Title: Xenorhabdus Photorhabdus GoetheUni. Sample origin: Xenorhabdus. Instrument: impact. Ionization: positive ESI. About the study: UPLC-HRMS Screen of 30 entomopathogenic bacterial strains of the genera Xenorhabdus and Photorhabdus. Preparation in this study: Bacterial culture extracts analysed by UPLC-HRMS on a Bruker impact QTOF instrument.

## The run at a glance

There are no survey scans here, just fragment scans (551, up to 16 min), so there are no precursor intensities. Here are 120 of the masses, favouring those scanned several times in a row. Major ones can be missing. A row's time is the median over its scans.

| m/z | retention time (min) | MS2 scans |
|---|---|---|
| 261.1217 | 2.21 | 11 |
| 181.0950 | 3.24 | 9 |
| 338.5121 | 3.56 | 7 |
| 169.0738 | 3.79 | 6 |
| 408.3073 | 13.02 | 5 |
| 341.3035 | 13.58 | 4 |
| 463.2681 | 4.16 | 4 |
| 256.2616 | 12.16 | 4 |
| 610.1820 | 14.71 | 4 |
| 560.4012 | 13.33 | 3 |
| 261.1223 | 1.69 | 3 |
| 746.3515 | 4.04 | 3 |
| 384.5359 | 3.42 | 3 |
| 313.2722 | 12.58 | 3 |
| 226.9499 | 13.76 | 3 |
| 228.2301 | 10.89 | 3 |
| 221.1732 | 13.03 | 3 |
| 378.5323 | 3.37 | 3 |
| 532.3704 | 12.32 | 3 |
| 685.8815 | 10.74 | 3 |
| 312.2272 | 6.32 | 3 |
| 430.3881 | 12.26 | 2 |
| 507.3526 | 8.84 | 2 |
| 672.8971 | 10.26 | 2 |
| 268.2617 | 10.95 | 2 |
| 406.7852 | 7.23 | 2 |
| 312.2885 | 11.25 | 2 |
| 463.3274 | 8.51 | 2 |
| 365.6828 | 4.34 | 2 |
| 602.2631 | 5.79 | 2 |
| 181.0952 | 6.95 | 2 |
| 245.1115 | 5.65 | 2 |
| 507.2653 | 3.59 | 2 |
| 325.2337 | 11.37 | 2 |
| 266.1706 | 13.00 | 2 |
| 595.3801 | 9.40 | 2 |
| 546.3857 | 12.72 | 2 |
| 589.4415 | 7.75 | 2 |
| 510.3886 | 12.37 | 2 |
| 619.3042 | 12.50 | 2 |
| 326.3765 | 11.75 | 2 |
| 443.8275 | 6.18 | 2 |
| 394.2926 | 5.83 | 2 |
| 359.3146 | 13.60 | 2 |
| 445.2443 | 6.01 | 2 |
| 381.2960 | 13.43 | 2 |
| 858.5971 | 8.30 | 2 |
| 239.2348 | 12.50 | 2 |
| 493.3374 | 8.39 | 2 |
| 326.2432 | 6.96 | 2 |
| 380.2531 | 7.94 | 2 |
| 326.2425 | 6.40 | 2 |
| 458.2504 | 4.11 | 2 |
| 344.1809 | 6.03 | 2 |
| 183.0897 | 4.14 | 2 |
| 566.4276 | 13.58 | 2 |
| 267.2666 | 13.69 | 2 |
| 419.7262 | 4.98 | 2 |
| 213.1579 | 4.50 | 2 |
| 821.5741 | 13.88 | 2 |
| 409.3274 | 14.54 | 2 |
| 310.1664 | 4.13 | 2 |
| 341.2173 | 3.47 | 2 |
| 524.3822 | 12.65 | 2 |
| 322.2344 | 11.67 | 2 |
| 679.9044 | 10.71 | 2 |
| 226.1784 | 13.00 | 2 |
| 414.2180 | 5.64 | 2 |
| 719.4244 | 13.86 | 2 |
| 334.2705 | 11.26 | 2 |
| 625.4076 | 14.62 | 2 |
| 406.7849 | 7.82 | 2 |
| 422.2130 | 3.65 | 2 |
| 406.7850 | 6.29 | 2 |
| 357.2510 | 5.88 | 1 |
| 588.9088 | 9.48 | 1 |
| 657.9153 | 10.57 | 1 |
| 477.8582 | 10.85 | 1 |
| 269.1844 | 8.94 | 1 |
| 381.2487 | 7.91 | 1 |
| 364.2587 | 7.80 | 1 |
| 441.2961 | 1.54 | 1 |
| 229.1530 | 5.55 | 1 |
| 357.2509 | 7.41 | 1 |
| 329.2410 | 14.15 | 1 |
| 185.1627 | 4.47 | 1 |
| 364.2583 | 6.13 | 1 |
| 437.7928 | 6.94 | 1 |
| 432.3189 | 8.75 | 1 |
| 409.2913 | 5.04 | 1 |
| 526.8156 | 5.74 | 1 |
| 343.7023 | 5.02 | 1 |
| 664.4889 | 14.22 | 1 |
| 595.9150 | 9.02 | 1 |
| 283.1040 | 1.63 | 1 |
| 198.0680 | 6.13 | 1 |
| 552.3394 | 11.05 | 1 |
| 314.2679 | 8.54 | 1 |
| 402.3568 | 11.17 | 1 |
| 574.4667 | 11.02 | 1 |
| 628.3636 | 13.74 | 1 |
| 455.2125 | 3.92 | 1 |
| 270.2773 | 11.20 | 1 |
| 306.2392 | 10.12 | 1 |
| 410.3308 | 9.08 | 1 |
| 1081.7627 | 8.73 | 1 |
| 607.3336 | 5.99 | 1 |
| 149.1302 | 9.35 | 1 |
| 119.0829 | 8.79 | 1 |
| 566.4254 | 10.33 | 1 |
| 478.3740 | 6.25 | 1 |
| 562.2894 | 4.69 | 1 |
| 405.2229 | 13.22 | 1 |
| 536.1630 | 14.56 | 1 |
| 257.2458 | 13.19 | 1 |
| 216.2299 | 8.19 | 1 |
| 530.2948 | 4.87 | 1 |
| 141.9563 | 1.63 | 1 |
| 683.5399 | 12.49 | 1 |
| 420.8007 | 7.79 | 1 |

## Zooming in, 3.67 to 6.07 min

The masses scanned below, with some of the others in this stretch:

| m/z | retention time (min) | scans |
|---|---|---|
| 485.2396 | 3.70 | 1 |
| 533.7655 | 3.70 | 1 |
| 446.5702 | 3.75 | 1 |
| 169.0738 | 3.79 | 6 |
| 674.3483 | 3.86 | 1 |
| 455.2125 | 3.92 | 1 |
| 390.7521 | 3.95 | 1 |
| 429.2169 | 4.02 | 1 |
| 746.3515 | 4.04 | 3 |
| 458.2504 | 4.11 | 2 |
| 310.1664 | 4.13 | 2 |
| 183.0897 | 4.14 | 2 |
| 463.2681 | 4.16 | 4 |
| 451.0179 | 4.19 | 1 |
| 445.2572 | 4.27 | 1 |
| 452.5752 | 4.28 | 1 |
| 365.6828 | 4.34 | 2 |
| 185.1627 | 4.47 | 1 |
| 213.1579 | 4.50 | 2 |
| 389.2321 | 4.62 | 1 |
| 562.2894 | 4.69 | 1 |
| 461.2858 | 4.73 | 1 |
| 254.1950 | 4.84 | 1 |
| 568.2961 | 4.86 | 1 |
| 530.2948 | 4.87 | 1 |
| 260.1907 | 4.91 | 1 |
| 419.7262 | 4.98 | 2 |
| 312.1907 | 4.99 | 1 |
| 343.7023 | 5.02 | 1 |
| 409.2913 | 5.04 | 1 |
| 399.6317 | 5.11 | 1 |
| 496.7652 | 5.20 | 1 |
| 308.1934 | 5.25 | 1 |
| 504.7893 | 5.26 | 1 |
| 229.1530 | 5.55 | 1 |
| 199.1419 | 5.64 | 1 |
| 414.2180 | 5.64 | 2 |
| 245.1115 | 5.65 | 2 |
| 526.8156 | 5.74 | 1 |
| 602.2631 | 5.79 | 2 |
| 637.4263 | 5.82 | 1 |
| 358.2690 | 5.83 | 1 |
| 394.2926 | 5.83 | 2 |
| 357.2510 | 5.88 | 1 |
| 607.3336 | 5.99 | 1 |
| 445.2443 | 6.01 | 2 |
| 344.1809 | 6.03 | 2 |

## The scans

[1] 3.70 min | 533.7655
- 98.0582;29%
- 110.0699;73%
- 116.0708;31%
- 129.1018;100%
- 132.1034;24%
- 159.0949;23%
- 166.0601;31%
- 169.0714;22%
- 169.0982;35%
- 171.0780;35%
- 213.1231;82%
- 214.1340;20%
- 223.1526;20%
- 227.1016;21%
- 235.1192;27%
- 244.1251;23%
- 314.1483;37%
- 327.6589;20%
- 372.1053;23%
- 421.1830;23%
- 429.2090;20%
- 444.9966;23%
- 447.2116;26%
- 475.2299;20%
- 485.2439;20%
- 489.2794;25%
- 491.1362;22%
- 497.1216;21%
Small ions: 116.0708 C5H10NO2+. No formula scored well. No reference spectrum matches.

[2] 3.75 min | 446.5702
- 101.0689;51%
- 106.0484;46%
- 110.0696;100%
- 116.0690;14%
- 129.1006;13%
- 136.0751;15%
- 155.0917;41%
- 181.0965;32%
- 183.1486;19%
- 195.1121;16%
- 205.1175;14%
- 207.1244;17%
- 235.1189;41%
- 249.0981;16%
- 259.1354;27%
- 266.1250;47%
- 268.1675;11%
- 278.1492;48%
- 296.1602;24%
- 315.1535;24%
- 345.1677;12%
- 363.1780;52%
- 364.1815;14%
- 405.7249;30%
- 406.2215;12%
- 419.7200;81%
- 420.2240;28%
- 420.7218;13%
Small ions: 116.0690 C5H10NO2+, 106.0484 C3H8NO3+, 101.0689 C4H9N2O+. No formula scored well. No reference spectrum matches.

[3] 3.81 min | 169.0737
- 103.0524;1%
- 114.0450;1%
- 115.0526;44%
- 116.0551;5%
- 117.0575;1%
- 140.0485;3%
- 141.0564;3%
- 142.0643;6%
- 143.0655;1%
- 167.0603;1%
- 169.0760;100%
Tentatively Norharman, c1ccc2c(c1)[nH]c1cnccc12 (C11H8N2, [M+H]+). (p = 0.59). Class: Indoles and derivatives.
Peaks: 115.0526 = C9H7+ loss of C2H2N2; 140.0485 = C10H6N+ loss of CH3N; 142.0643 = C10H8N+ loss of HCN; 169.0760 = precursor
Ranked candidates for C11H8N2 [M+H]+: 0.59 Norharman, c1ccc2c(c1)[nH]c1cnccc12; 0.05 5-Carboline, c1ccc2c(c1)[nH]c1ccncc12; 0.36 other

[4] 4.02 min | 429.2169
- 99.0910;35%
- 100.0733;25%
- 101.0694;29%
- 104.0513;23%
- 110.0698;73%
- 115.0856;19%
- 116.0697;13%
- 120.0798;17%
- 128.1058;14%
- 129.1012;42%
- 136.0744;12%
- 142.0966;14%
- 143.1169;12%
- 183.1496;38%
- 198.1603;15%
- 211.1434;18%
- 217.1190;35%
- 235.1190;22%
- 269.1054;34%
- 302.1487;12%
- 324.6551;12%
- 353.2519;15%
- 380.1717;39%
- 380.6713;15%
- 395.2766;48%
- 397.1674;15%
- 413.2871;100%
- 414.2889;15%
Small ions: 116.0697 C5H10NO2+, 115.0856 C5H11N2O+, 101.0694 C4H9N2O+, 99.0910 C5H11N2+. No formula scored well. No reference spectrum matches.

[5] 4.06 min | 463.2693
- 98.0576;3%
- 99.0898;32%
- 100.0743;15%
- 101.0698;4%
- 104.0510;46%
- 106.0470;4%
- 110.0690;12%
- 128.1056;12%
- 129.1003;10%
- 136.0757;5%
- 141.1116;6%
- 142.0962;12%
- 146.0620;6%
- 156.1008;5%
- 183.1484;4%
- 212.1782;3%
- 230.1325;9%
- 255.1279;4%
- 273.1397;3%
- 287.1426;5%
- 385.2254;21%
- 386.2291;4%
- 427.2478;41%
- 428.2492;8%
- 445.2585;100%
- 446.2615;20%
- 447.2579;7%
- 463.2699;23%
Neutral losses: H2O to 445.2585, 2 H2O to 427.2478. Small ions: 99.0898 C5H11N2+. No formula scored well. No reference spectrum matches.

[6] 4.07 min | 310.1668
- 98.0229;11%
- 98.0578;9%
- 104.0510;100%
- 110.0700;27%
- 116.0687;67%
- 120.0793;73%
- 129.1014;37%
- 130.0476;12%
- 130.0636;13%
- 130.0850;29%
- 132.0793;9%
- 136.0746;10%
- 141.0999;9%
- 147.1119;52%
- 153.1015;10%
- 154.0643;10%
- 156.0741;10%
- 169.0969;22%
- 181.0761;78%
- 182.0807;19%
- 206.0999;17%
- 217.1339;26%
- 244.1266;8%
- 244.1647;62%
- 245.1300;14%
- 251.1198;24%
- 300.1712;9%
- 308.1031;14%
Small ions: 116.0687 C5H10NO2+. No formula scored well. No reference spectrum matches.

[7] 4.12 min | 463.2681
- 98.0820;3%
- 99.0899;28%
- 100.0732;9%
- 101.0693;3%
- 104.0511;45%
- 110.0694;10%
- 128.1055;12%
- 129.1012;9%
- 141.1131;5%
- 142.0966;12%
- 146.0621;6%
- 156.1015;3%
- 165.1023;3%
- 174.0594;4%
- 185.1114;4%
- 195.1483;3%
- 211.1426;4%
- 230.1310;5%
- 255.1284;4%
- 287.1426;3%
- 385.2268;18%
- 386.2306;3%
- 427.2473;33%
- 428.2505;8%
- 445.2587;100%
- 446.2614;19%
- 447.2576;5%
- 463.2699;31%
Neutral losses: H2O to 445.2587, 2 H2O to 427.2473. Small ions: 99.0899 C5H11N2+. Tentative formulas, best first: C19H39N6O5S+, score 0.09. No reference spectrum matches.

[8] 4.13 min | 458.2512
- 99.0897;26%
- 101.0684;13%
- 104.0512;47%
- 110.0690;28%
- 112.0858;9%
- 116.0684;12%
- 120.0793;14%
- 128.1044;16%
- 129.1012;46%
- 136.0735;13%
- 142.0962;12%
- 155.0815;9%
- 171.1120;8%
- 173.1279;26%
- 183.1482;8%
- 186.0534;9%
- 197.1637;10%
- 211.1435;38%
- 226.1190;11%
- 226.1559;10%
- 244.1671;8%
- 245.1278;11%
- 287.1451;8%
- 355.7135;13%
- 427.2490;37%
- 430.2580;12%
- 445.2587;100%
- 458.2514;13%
Small ions: 116.0684 C5H10NO2+, 101.0684 C4H9N2O+, 99.0897 C5H11N2+. No formula scored well. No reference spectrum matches.

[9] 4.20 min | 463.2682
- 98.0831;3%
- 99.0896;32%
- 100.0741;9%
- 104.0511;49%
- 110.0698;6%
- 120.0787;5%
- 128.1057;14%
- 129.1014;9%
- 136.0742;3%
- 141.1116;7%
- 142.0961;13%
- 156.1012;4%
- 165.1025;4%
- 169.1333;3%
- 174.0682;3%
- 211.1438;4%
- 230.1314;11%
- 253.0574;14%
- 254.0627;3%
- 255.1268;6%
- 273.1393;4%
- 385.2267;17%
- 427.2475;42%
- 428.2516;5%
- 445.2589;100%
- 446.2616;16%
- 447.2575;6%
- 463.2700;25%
Neutral losses: H2O to 445.2589, 2 H2O to 427.2475. Small ions: 99.0896 C5H11N2+. Tentative formulas, best first: C19H39N6O5S+, score 0.09. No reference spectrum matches.

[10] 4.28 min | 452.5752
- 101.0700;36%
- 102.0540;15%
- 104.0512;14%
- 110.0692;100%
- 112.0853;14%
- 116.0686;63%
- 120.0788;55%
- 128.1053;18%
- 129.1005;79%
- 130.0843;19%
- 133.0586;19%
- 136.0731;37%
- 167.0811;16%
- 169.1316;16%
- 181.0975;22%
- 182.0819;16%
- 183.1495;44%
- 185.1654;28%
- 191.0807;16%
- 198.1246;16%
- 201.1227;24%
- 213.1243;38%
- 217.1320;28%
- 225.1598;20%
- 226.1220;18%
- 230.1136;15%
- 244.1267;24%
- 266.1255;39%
Small ions: 116.0686 C5H10NO2+, 102.0540 C4H8NO2+, 101.0700 C4H9N2O+. No formula scored well. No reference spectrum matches.

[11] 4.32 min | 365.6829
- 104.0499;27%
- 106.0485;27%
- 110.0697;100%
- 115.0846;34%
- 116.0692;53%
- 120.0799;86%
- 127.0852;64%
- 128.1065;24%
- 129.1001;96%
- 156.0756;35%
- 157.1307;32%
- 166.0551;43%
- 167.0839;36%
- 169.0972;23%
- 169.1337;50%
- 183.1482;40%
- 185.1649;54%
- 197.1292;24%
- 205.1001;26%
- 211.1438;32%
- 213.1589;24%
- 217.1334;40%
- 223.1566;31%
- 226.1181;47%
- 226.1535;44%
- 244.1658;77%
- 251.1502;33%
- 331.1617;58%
Small ions: 116.0692 C5H10NO2+, 115.0846 C5H11N2O+, 106.0485 C3H8NO3+. No formula scored well. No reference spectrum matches.

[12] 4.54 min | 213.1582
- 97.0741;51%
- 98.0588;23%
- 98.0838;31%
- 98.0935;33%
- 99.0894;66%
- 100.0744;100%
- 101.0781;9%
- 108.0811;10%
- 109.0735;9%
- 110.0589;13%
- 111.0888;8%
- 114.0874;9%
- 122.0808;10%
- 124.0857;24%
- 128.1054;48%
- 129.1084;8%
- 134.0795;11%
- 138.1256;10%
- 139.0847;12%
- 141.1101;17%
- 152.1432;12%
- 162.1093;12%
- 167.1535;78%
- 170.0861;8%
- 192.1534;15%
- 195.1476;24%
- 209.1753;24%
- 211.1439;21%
Ion formula probably C11H21N2O2+. (p = 0.89).
Peaks: 97.0741 = C5H9N2+; 98.0588 = C5H8NO+; 99.0894 = C5H11N2+; 100.0744 = C5H10NO+; 108.0811 = C7H10N+; 109.0735 = C6H9N2+; 110.0589 = C6H8NO+; 111.0888 = C6H11N2+; 128.1054 = C7H14NO+ loss of C4H7NO; 138.1256 = C9H16N+ loss of C2H5NO2; 139.0847 = C7H11N2O+ loss of C4H10O; 152.1432 = C10H18N+ loss of CH3NO2; 167.1535 = C10H19N2+ loss of CH2O2; 195.1476 = C11H19N2O+ loss of H2O

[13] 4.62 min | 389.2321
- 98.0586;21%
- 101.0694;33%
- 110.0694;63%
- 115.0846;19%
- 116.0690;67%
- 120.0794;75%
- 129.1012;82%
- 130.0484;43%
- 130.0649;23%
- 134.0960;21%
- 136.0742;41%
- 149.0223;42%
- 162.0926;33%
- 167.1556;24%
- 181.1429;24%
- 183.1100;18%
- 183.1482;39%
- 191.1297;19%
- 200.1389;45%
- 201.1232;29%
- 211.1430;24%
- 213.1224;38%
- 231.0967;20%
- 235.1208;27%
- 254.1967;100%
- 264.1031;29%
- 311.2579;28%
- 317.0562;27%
Small ions: 116.0690 C5H10NO2+, 115.0846 C5H11N2O+, 101.0694 C4H9N2O+. No formula scored well. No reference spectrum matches.

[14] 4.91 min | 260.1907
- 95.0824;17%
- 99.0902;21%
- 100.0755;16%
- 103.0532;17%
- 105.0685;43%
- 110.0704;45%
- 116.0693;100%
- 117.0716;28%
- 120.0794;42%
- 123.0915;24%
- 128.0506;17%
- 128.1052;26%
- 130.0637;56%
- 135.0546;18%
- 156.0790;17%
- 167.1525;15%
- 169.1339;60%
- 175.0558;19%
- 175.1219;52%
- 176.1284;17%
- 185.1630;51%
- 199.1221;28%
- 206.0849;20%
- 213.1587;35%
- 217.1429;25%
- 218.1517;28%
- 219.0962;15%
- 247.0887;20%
Small ions: 99.0902 C5H11N2+. No formula scored well. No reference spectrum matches.

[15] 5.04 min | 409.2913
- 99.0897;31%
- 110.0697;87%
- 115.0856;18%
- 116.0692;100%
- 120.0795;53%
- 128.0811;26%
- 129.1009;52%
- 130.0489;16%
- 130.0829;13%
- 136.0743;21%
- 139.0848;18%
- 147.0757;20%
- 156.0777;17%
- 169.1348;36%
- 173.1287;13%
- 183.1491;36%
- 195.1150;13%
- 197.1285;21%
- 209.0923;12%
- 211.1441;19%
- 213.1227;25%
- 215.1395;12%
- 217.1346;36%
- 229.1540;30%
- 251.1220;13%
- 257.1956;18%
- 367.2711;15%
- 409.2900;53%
Small ions: 116.0692 C5H10NO2+, 115.0856 C5H11N2O+, 99.0897 C5H11N2+. No formula scored well. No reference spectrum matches.

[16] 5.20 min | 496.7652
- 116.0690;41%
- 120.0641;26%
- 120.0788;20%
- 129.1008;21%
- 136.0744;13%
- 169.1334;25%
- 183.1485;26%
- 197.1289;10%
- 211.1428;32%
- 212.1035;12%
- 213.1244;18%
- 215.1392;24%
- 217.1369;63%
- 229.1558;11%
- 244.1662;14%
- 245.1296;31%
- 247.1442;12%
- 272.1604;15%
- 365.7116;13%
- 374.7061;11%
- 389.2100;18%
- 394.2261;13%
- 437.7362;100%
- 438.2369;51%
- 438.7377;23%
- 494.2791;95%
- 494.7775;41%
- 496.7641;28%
Small ions: 120.0641 C4H10NO3+, 116.0690 C5H10NO2+. No formula scored well. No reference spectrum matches.

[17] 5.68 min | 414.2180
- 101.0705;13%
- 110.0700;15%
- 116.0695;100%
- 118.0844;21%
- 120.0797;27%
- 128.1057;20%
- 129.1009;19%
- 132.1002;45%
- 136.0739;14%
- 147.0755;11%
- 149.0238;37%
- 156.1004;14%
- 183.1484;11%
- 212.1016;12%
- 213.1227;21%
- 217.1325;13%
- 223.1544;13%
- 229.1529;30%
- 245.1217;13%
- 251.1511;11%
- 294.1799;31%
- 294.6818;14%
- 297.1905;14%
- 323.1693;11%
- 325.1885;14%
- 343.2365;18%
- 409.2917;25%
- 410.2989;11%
Small ions: 118.0844 C5H12NO2+, 116.0695 C5H10NO2+, 101.0705 C4H9N2O+. Tentative formulas, best first: C23H32N3O2S+, score 0.14. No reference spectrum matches.

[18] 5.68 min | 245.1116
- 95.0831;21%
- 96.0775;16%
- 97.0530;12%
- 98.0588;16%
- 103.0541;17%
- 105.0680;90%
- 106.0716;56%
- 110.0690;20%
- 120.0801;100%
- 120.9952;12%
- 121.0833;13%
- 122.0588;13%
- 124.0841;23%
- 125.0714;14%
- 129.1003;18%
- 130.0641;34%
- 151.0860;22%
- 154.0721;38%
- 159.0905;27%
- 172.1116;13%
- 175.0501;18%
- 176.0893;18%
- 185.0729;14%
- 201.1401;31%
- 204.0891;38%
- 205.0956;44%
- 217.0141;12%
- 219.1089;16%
Ion formula probably C10H17N2O5+. This spectrum alone may not be enough to confirm it. (p = 0.50).
Peaks: 95.0831 = C7H11+; 98.0588 = C5H8NO+; 103.0541 = C8H7+; 105.0680 = C8H9+; 120.0801 = C8H10N+; 122.0588 = C7H8NO+; 125.0714 = C6H9N2O+; 129.1003 = C6H13N2O+; 130.0641 = C9H8N+; 151.0860 = C8H11N2O+ loss of C2H6O4; 175.0501 = C9H7N2O2+; 176.0893 = C7H14NO4+ loss of C3H3NO

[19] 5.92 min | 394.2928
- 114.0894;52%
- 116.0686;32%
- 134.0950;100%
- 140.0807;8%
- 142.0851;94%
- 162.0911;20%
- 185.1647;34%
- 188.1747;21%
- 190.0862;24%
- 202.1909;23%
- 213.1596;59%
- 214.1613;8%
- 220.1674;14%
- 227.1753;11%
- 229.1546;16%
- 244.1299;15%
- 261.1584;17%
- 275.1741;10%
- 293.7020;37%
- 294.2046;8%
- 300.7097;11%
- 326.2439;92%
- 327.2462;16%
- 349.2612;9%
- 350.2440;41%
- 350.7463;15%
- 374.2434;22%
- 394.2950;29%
Tentative formulas, best first: C23H40NO4+, score 0.72. If C23H40NO4+: assigned ions: 326.2439 C22H32NO+, 294.2046 C17H28NO3+, 220.1674 C14H22NO+, 213.1596 C16H21+, 190.0862 C11H12NO2+, 162.0911 C10H12NO+, 142.0851 C7H12NO2+, 134.0950 C9H12N+, 116.0686 C5H10NO2+, 114.0894 C6H12NO+. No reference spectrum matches.

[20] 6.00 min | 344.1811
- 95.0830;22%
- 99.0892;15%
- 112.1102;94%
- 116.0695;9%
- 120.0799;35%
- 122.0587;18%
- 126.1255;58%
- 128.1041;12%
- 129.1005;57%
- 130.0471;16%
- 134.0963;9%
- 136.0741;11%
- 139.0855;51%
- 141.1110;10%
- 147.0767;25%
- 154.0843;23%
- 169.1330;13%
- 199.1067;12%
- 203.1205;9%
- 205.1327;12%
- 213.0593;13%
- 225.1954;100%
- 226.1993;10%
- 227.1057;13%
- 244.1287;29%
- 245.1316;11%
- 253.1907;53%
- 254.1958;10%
Ion formula probably C15H26N3O6+. This spectrum alone may not be enough to confirm it. (p = 0.60).
Peaks: 95.0830 = C7H11+; 99.0892 = C5H11N2+; 112.1102 = C7H14N+; 116.0695 = C5H10NO2+; 120.0799 = C8H10N+; 122.0587 = C7H8NO+; 126.1255 = C8H16N+; 128.1041 = C7H14NO+; 129.1005 = C6H13N2O+; 130.0471 = C5H8NO3+; 134.0963 = C9H12N+; 136.0741 = C8H10NO+; 139.0855 = C7H11N2O+; 147.0767 = C5H11N2O3+; 154.0843 = C8H12NO2+; 169.1330 = C9H17N2O+; 199.1067 = C9H15N2O3+; 205.1327 = C12H17N2O+; 225.1954 = C13H25N2O+; 244.1287 = C10H18N3O4+; 253.1907 = C14H25N2O2+ loss of CHNO4

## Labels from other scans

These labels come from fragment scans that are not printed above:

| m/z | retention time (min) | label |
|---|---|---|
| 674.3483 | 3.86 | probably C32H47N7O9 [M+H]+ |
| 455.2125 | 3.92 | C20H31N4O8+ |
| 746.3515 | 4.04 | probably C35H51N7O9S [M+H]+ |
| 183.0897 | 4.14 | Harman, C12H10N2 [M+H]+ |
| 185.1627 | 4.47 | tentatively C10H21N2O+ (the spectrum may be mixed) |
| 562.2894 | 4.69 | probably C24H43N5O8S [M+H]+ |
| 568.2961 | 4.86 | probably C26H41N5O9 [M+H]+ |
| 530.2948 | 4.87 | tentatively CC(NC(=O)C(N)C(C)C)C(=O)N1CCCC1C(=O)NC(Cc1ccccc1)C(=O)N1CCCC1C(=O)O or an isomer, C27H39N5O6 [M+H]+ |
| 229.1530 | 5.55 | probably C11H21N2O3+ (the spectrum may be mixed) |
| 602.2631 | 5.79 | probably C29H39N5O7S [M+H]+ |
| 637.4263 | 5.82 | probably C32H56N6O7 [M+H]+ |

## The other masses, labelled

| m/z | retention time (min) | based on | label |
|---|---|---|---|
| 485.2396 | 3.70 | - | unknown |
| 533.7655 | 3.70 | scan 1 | unknown |
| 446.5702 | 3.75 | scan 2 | unknown |
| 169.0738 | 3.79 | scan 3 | tentatively Norharman, C11H8N2 [M+H]+ |
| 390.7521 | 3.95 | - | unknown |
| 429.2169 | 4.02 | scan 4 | unknown |
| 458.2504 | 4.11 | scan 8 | unknown |
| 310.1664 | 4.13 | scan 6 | unknown |
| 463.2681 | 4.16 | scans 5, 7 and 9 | unknown |
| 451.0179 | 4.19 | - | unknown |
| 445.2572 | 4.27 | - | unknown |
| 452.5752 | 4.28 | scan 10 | unknown |
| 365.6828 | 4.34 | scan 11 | unknown |
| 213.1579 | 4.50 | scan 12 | tentatively C11H21N2O2+ |
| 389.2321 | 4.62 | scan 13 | unknown |
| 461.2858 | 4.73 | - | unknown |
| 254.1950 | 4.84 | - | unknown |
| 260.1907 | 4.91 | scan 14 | unknown |
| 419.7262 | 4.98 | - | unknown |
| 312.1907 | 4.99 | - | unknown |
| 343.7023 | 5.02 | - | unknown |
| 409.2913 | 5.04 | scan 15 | unknown |
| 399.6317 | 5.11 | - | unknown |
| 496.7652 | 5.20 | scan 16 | unknown |
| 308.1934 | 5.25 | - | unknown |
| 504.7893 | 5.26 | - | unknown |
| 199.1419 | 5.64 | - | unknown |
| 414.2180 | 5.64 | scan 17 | unknown |
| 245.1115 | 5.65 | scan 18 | tentatively C10H17N2O5+ |
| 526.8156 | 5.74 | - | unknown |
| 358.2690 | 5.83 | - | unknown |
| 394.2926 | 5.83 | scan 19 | unknown |
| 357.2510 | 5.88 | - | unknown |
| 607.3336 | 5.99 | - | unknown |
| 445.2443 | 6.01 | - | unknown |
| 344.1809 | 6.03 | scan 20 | tentatively C15H26N3O6+ |